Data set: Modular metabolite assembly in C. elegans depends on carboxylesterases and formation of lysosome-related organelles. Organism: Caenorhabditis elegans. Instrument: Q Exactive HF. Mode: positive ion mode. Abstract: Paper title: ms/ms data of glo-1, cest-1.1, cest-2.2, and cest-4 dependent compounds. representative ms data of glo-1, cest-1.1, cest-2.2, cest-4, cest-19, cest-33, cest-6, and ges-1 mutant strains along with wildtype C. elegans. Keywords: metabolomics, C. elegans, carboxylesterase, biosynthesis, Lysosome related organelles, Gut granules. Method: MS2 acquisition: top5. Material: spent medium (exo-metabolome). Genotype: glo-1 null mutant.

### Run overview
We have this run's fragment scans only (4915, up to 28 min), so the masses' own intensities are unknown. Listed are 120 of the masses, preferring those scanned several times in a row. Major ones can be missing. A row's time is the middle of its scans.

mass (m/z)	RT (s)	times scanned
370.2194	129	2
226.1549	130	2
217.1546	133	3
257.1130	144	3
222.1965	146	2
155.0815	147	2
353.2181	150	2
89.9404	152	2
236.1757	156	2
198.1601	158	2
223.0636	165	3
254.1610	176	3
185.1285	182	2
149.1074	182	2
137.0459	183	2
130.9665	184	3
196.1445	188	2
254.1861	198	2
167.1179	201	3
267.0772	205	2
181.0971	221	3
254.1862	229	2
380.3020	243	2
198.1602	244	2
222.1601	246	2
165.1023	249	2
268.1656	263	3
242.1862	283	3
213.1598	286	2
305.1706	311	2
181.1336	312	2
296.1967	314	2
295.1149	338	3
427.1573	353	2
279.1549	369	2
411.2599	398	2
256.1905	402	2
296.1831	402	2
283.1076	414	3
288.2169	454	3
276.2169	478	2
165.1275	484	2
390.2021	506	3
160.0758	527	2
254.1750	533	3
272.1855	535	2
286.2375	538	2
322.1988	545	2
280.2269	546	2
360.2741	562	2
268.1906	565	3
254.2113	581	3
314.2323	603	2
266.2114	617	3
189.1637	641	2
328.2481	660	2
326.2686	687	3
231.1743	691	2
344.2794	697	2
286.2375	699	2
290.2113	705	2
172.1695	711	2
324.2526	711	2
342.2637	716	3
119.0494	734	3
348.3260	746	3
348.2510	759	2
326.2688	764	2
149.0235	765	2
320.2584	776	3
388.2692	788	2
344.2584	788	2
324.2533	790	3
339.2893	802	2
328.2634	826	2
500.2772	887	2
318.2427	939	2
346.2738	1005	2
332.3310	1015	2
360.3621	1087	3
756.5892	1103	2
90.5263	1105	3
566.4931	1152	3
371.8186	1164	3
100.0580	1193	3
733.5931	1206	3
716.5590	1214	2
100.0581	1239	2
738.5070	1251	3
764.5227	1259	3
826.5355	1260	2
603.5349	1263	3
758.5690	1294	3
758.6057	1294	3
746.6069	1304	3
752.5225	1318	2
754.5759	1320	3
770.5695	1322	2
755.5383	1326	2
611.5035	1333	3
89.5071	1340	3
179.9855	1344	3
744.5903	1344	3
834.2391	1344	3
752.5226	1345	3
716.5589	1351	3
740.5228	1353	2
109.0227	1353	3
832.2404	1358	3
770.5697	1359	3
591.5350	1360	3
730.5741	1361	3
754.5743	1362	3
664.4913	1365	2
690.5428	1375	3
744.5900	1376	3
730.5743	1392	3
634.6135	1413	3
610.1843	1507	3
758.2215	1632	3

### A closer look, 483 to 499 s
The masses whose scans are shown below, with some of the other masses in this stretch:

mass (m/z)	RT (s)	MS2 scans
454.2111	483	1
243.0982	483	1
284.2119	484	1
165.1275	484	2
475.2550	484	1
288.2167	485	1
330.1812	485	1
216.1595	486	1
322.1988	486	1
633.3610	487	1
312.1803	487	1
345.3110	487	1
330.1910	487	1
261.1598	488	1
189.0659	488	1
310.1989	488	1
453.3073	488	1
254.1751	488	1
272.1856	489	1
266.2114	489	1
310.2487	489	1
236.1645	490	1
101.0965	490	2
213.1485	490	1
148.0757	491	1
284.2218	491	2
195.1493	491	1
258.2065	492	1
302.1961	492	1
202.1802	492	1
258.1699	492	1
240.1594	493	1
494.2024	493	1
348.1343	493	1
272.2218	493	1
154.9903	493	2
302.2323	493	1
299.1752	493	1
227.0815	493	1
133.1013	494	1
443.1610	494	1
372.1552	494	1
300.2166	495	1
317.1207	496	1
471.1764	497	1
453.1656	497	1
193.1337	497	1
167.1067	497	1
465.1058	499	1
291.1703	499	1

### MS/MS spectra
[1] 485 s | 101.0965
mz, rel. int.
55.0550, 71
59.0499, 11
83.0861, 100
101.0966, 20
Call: Ion C6H13O+, likely [M+H]+ of C6H12O; structure open.
Peaks: 55.0550 = C4H7+; 59.0499 = C3H7O+; 83.0861 = C6H11+; 101.0966 = C6H13O+ (precursor)

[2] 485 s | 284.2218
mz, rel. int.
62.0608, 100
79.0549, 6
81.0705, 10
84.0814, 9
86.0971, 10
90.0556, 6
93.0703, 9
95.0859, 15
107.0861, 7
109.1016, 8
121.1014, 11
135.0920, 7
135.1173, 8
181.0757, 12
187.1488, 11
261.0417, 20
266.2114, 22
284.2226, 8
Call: Ion C16H30NO3+, likely [M+H]+ of C16H29NO3; structure open.
Peaks: 62.0608 = C2H8NO+; 79.0549 = C6H7+; 81.0705 = C6H9+; 84.0814 = C5H10N+; 86.0971 = C5H12N+; 90.0556 = C3H8NO2+; 93.0703 = C7H9+; 95.0859 = C7H11+; 107.0861 = C8H11+; 109.1016 = C8H13+; 121.1014 = C9H13+; 135.1173 = C10H15+; 187.1488 = C14H19+; 284.2226 = C16H30NO3+ (precursor)

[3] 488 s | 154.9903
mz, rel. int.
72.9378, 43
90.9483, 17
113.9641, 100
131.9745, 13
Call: Reads as inorganic or metal-containing ion.

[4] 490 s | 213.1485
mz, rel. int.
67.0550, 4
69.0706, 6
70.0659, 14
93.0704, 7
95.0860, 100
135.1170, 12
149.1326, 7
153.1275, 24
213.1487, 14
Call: Neutral losses: C2H4O2 to 153.1275. Small ions: 153.1275 C10H17O+, 149.1326 C11H17+, 135.1170 C10H15+, 95.0860 C7H11+, 93.0704 C7H9+, 69.0706 C5H9+. No confident formula. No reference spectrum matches.

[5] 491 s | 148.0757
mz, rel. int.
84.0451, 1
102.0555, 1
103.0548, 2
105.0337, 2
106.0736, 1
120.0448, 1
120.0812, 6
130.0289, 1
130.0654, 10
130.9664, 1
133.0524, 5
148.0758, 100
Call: Level 2: 3-methyl-2-oxindole | C9H9NO | [M+H]+ | CC1C(O)=Nc2ccccc21 Could also be Cc1c(O)[nH]c2ccccc12.
Peaks: 103.0548 = C8H7+; 105.0337 = C7H5O+; 120.0812 = C8H10N+; 130.0654 = C9H8N+; 133.0524 = C8H7NO+•; 148.0758 = C9H10NO+ (precursor)

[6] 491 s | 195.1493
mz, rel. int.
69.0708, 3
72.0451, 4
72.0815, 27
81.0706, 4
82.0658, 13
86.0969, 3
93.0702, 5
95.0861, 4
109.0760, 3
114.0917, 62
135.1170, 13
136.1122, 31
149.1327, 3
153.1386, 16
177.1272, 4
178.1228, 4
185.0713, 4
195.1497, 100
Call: Composition C11H19N2O+; not identified further.
Peaks: 69.0708 = C5H9+; 72.0451 = C3H6NO+; 72.0815 = C4H10N+; 81.0706 = C6H9+; 82.0658 = C5H8N+; 86.0969 = C5H12N+; 93.0702 = C7H9+; 95.0861 = C7H11+; 109.0760 = C6H9N2+; 114.0917 = C6H12NO+; 135.1170 = C10H15+; 136.1122 = C9H14N+; 153.1386 = C9H17N2+; 178.1228 = C11H16NO+; 195.1497 = C11H19N2O+ (precursor)

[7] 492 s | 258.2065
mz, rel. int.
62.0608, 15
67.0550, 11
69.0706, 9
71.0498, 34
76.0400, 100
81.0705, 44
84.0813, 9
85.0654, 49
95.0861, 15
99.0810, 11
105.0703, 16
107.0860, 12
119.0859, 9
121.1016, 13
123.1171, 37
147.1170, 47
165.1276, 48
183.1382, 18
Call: Ion C14H28NO3+, likely [M+H]+ of C14H27NO3; structure open.
Peaks: 62.0608 = C2H8NO+; 67.0550 = C5H7+; 69.0706 = C5H9+; 71.0498 = C4H7O+; 76.0400 = C2H6NO2+; 81.0705 = C6H9+; 84.0813 = C5H10N+; 85.0654 = C5H9O+; 95.0861 = C7H11+; 99.0810 = C6H11O+; 105.0703 = C8H9+; 107.0860 = C8H11+; 119.0859 = C9H11+; 121.1016 = C9H13+; 123.1171 = C9H15+; 147.1170 = C11H15+; 165.1276 = C11H17O+; 183.1382 = C11H19O2+
Candidates for C14H27NO3 [M+H]+, with the chance of each: 0.17 N-Lauroylglycine, CCCCCCCCCCCC(=O)NCC(=O)O; 0.83 none of these

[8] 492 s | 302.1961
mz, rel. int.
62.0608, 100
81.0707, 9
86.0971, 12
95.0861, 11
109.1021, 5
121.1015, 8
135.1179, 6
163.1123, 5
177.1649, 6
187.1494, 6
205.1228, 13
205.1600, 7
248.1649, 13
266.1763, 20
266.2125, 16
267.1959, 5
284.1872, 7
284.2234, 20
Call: Ion C15H28NO5+, likely [M+H]+ of C15H27NO5; structure open.
Peaks: 62.0608 = C2H8NO+; 81.0707 = C6H9+; 86.0971 = C5H12N+; 95.0861 = C7H11+; 109.1021 = C8H13+; 121.1015 = C9H13+; 135.1179 = C10H15+; 163.1123 = C11H15O+; 177.1649 = C13H21+; 187.1494 = C14H19+; 205.1228 = C13H17O2+; 205.1600 = C14H21O+; 248.1649 = C15H22NO2+; 266.1763 = C15H24NO3+; 284.1872 = C15H26NO4+

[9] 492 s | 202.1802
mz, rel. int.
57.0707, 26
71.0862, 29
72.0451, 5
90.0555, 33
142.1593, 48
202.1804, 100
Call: Ion C11H24NO2+, likely [M+H]+ of C11H23NO2; structure open.
Peaks: 57.0707 = C4H9+; 71.0862 = C5H11+; 72.0451 = C3H6NO+; 90.0555 = C3H8NO2+; 142.1593 = C9H20N+; 202.1804 = C11H24NO2+ (precursor)

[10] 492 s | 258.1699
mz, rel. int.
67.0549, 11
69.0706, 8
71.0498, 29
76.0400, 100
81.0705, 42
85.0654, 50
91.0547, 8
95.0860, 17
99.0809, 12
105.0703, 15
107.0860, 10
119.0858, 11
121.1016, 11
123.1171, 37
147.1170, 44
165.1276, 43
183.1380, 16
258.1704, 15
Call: Level 3: related to the [M+H]+ ion of 3-hydroxydecanoyl glycine, CCCCCCCC(O)CC(=O)NCC(=O)O, with +C (+12.0000 Da). So [M+H]+ of C13H23NO4. The scaffold is a hypothesis.
Peaks: 67.0549 = C5H7+; 69.0706 = C5H9+; 71.0498 = C4H7O+; 76.0400 = C2H6NO2+; 81.0705 = C6H9+; 91.0547 = C7H7+; 95.0860 = C7H11+; 105.0703 = C8H9+; 107.0860 = C8H11+; 119.0858 = C9H11+; 121.1016 = C9H13+; 123.1171 = C9H15+; 147.1170 = C11H15+; 165.1276 = C11H17O+; 258.1704 = C13H24NO4+ (precursor)

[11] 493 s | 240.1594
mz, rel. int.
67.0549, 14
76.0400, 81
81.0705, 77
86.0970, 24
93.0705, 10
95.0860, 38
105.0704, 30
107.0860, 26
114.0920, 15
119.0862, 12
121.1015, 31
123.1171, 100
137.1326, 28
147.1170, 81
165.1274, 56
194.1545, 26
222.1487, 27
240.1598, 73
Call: Elutes with scan 10, and the two masses fit one molecule, C13H23NO4, as [M+H]+ there and [M+H-H2O]+ here. The ion is then C13H22NO3+.
Peaks: 67.0549 = C5H7+; 76.0400 = C2H6NO2+; 81.0705 = C6H9+; 86.0970 = C5H12N+; 93.0705 = C7H9+; 95.0860 = C7H11+; 105.0704 = C8H9+; 107.0860 = C8H11+; 119.0862 = C9H11+; 121.1015 = C9H13+; 123.1171 = C9H15+; 137.1326 = C10H17+; 147.1170 = C11H15+; 165.1274 = C11H17O+; 194.1545 = C12H20NO+; 240.1598 = C13H22NO3+ (precursor)

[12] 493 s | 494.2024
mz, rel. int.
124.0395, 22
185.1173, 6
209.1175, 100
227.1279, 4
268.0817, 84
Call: Composition C24H32NO10+; not identified further. Class: Fatty Acyls.
Peaks: 124.0395 = C6H6NO2+; 185.1173 = C10H17O3+; 209.1175 = C12H17O3+; 227.1279 = C12H19O4+; 268.0817 = C12H14NO6+

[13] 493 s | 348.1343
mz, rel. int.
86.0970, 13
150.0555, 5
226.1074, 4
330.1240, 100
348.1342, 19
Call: Ion formula probably C20H18N3O3+.

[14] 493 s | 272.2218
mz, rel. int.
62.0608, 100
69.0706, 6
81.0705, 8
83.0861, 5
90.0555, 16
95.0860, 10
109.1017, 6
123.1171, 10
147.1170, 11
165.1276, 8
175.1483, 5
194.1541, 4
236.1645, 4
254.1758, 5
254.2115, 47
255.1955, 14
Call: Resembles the [M+H]+ spectrum of N-lauroylethanolamine (CCCCCCCCCCCC(=O)NCCO, m/z 244.2271); the precursor differs by +CO. Likely C15H29NO3, observed as [M+H]+. Treat the relationship as a lead only.
Peaks: 62.0608 = C2H8NO+; 69.0706 = C5H9+; 81.0705 = C6H9+; 83.0861 = C6H11+; 90.0555 = C3H8NO2+; 95.0860 = C7H11+; 109.1017 = C8H13+; 123.1171 = C9H15+; 254.2115 = C15H28NO2+

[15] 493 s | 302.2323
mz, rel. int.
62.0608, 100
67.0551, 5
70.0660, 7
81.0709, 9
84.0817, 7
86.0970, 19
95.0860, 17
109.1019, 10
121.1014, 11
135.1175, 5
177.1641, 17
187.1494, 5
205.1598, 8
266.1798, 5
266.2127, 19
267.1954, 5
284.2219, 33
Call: Ion C16H32NO4+, likely [M+H]+ of C16H31NO4; structure open.
Peaks: 62.0608 = C2H8NO+; 67.0551 = C5H7+; 70.0660 = C4H8N+; 81.0709 = C6H9+; 84.0817 = C5H10N+; 86.0970 = C5H12N+; 95.0860 = C7H11+; 109.1019 = C8H13+; 121.1014 = C9H13+; 135.1175 = C10H15+; 177.1641 = C13H21+; 187.1494 = C14H19+; 205.1598 = C14H21O+; 266.2127 = C16H28NO2+

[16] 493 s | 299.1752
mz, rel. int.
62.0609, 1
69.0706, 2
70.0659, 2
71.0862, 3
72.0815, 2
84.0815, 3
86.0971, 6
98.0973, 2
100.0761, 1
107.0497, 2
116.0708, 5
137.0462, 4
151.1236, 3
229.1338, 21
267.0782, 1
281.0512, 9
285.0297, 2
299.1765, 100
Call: Small ions: 151.1236 C9H15N2+, 116.0708 C5H10NO2+, 107.0497 C7H7O+, 100.0761 C5H10NO+, 98.0973 C6H12N+, 86.0971 C5H12N+, 84.0815 C5H10N+, 72.0815 C4H10N+, 71.0862 C5H11+, 70.0659 C4H8N+, 69.0706 C5H9+. Often a marker: 86.0971 (leucine or isoleucine immonium); isomers are possible. No confident formula. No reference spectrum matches.

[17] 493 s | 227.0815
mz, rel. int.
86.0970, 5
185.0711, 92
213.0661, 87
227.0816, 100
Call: [M+H]+ of C13H10N2O2; best candidate, uncertain: methyl 9H-pyrido[3,4-b]indole-3-carboxylate, COC(=O)c1cc2c(cn1)[nH]c1ccccc12.
Peaks: 185.0711 = C11H9N2O+; 213.0661 = C12H9N2O2+; 227.0816 = C13H11N2O2+ (precursor)
Candidates for C13H10N2O2 [M+H]+, with the chance of each: 0.63 methyl 9H-pyrido[3,4-b]indole-3-carboxylate, COC(=O)c1cc2c(cn1)[nH]c1ccccc12; 0.12 COC(=O)c1nccc2c1[nH]c1ccccc12; 0.25 none of these

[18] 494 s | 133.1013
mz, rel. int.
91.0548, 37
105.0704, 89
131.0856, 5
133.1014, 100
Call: Composition C10H13+; not identified further.
Peaks: 91.0548 = C7H7+; 105.0704 = C8H9+; 133.1014 = C10H13+ (precursor)

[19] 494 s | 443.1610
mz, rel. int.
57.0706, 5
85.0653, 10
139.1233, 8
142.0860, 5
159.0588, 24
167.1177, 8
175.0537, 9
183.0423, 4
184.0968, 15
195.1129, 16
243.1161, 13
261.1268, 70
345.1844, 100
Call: Ion C16H32N2O8PS+, likely [M+H]+ of C16H31N2O8PS; structure open. Class: Carboxylic acids and derivatives.
Peaks: 57.0706 = C4H9+; 85.0653 = C5H9O+; 139.1233 = C8H15N2+; 142.0860 = C7H12NO2+; 159.0588 = C6H11N2OS+; 167.1177 = C9H15N2O+; 175.0537 = C6H11N2O2S+; 183.0423 = C5H12O5P+; 184.0968 = C9H14NO3+; 195.1129 = C10H15N2O2+; 243.1161 = C12H20O3P+; 261.1268 = C12H22O4P+

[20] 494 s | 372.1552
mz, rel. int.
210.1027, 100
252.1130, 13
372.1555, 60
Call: Ion formula probably C19H22N3O5+.
Peaks: 210.1027 = C13H12N3+; 372.1555 = C19H22N3O5+ (precursor)
Candidates for C19H21N3O5 [M+H]+, with the chance of each: 0.35 Nc1ccc2cc3ccc(NC4OC(CO)C(O)C(O)C4O)cc3nc2c1; 0.65 none of these

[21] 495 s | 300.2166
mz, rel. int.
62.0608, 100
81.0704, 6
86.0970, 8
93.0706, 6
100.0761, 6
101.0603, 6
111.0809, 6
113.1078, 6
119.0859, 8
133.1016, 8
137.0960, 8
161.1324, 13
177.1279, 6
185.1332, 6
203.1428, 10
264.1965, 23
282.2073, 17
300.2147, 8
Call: Ion C16H30NO4+, likely [M+H]+ of C16H29NO4; structure open.
Peaks: 62.0608 = C2H8NO+; 81.0704 = C6H9+; 86.0970 = C5H12N+; 93.0706 = C7H9+; 100.0761 = C5H10NO+; 101.0603 = C5H9O2+; 111.0809 = C7H11O+; 119.0859 = C9H11+; 133.1016 = C10H13+; 137.0960 = C9H13O+; 161.1324 = C12H17+; 185.1332 = C14H17+; 264.1965 = C16H26NO2+; 282.2073 = C16H28NO3+; 300.2147 = C16H30NO4+ (precursor)

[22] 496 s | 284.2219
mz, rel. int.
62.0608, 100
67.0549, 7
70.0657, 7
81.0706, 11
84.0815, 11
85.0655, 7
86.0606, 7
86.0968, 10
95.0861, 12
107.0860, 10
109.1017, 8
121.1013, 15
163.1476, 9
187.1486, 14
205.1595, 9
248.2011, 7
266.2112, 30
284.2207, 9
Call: Composition C16H30NO3+; not identified further.
Peaks: 62.0608 = C2H8NO+; 67.0549 = C5H7+; 70.0657 = C4H8N+; 81.0706 = C6H9+; 84.0815 = C5H10N+; 85.0655 = C5H9O+; 86.0606 = C4H8NO+; 86.0968 = C5H12N+; 95.0861 = C7H11+; 107.0860 = C8H11+; 109.1017 = C8H13+; 121.1013 = C9H13+; 187.1486 = C14H19+; 205.1595 = C14H21O+; 248.2011 = C16H26NO+; 284.2207 = C16H30NO3+ (precursor)

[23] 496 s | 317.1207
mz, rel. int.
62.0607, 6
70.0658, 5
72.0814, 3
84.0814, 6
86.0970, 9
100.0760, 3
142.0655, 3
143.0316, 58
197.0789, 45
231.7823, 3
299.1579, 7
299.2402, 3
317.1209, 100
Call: Small ions: 86.0970 C5H12N+, 84.0814 C5H10N+, 70.0658 C4H8N+, 62.0607 C2H8NO+. Often a marker: 86.0970 (leucine or isoleucine immonium); isomers are possible. No confident formula. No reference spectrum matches.

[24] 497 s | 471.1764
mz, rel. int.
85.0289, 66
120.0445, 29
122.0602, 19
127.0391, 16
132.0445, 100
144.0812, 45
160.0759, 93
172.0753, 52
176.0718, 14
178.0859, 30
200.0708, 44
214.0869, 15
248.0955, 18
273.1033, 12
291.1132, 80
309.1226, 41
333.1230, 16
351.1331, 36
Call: Ion formula probably C24H27N2O8+.
Peaks: 85.0289 = C4H5O2+; 120.0445 = C7H6NO+; 122.0602 = C7H8NO+; 127.0391 = C6H7O3+; 132.0445 = C8H6NO+; 144.0812 = C10H10N+; 160.0759 = C10H10NO+; 176.0718 = C10H10NO2+; 200.0708 = C12H10NO2+; 214.0869 = C13H12NO2+; 248.0955 = C16H12N2O+•; 273.1033 = C18H13N2O+; 291.1132 = C18H15N2O2+; 309.1226 = C15H19NO6+•; 333.1230 = C17H19NO6+•; 351.1331 = C17H21NO7+•

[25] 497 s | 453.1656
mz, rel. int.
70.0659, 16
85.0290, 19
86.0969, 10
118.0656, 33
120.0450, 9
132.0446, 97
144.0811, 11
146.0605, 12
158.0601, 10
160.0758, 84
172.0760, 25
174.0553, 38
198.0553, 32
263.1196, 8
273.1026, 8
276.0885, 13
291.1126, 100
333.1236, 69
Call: Ion formula probably C24H25N2O7+.
Peaks: 70.0659 = C4H8N+; 85.0290 = C4H5O2+; 86.0969 = C5H12N+; 118.0656 = C8H8N+; 120.0450 = C7H6NO+; 132.0446 = C8H6NO+; 144.0811 = C10H10N+; 146.0605 = C9H8NO+; 158.0601 = C10H8NO+; 160.0758 = C10H10NO+; 172.0760 = C11H10NO+; 174.0553 = C10H8NO2+; 198.0553 = C12H8NO2+; 263.1196 = C17H15N2O+; 273.1026 = C18H13N2O+; 276.0885 = C14H14NO5+

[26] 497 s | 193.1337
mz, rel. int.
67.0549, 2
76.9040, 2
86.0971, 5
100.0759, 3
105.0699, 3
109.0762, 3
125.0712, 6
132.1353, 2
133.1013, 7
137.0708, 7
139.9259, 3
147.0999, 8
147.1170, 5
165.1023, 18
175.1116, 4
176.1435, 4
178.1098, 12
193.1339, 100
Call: Ion C11H17N2O+, likely [M+H]+ of C11H16N2O; structure open.
Peaks: 67.0549 = C5H7+; 86.0971 = C5H12N+; 100.0759 = C5H10NO+; 105.0699 = C8H9+; 109.0762 = C6H9N2+; 125.0712 = C6H9N2O+; 133.1013 = C10H13+; 137.0708 = C7H9N2O+; 165.1023 = C9H13N2O+; 193.1339 = C11H17N2O+ (precursor)

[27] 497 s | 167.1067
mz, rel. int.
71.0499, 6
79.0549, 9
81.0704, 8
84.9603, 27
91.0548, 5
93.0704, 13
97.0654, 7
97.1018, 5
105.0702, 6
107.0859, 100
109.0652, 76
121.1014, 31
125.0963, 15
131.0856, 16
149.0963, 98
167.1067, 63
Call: Composition C10H15O2+; not identified further.
Peaks: 71.0499 = C4H7O+; 79.0549 = C6H7+; 81.0704 = C6H9+; 91.0548 = C7H7+; 93.0704 = C7H9+; 97.0654 = C6H9O+; 97.1018 = C7H13+; 105.0702 = C8H9+; 107.0859 = C8H11+; 109.0652 = C7H9O+; 121.1014 = C9H13+; 125.0963 = C8H13O+; 131.0856 = C10H11+; 149.0963 = C10H13O+; 167.1067 = C10H15O2+ (precursor)

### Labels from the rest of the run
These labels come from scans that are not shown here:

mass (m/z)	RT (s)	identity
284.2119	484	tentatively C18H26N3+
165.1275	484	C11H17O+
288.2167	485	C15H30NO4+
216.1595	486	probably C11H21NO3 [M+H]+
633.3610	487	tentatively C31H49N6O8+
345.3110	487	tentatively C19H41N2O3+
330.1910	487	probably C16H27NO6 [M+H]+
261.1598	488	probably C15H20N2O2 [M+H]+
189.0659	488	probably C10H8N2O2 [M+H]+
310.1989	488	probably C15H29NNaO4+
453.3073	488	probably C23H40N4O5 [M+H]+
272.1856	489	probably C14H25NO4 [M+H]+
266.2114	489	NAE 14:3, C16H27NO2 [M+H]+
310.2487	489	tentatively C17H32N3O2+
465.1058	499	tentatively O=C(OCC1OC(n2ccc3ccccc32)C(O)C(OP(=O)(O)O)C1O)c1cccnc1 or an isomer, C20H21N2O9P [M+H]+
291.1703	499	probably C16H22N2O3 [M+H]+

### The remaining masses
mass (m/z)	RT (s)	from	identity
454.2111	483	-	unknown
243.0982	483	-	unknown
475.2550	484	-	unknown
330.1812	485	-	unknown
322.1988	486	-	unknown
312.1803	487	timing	probably [M+H-H2O]+ of the molecule that gives 330.1910 (C16H27NO6)
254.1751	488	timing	probably [M+H-H2O]+ of the molecule that gives 272.1856 (C14H25NO4)
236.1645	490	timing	probably [M+H-2H2O]+ of the molecule that gives 272.1856 (C14H25NO4)
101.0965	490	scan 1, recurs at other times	probably C6H12O [M+H]+ (perhaps background, or a peak's tail)
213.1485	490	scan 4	unknown
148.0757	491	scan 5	putatively 3-methyl-2-oxindole or an isomer, C9H9NO [M+H]+
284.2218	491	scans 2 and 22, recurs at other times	probably C16H29NO3 [M+H]+ (perhaps background, or a peak's tail)
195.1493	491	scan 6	C11H19N2O+
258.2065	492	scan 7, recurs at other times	probably C14H27NO3 [M+H]+ (perhaps background, or a peak's tail)
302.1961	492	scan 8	probably C15H27NO5 [M+H]+
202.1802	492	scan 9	probably C11H23NO2 [M+H]+
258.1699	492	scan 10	probably C13H23NO4 [M+H]+
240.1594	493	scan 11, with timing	probably [M+H-H2O]+ of the molecule that gives 258.1699 (C13H23NO4)
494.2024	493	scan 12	C24H32NO10+
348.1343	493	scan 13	tentatively C20H18N3O3+
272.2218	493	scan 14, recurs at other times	probably C15H29NO3 [M+H]+ (perhaps background, or a peak's tail)
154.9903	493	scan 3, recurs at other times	probably an inorganic or metal-containing ion (perhaps background, or a peak's tail)
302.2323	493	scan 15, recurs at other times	probably C16H31NO4 [M+H]+ (perhaps background, or a peak's tail)
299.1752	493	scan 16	unknown
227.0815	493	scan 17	tentatively methyl 9H-pyrido[3,4-b]indole-3-carboxylate, C13H10N2O2 [M+H]+
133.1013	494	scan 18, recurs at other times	C10H13+ (perhaps background, or a peak's tail)
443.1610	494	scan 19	probably C16H31N2O8PS [M+H]+
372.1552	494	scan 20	tentatively C19H22N3O5+
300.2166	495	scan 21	probably C16H29NO4 [M+H]+
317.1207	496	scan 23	unknown
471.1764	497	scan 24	tentatively C24H27N2O8+
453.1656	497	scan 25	tentatively C24H25N2O7+
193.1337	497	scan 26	probably C11H16N2O [M+H]+
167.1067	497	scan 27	C10H15O2+

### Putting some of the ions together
- At 487 s, 2 masses probably come from one molecule, C16H27NO6: 330.1910 [M+H]+ and 312.1803 [M+H-H2O]+.
- At 489 s, 3 masses probably come from one molecule, C14H25NO4: 272.1856 [M+H]+, 254.1751 [M+H-H2O]+ and 236.1645 [M+H-2H2O]+.
- At 492 s, 2 masses probably come from one molecule, C13H23NO4: 258.1699 [M+H]+ and 240.1594 [M+H-H2O]+.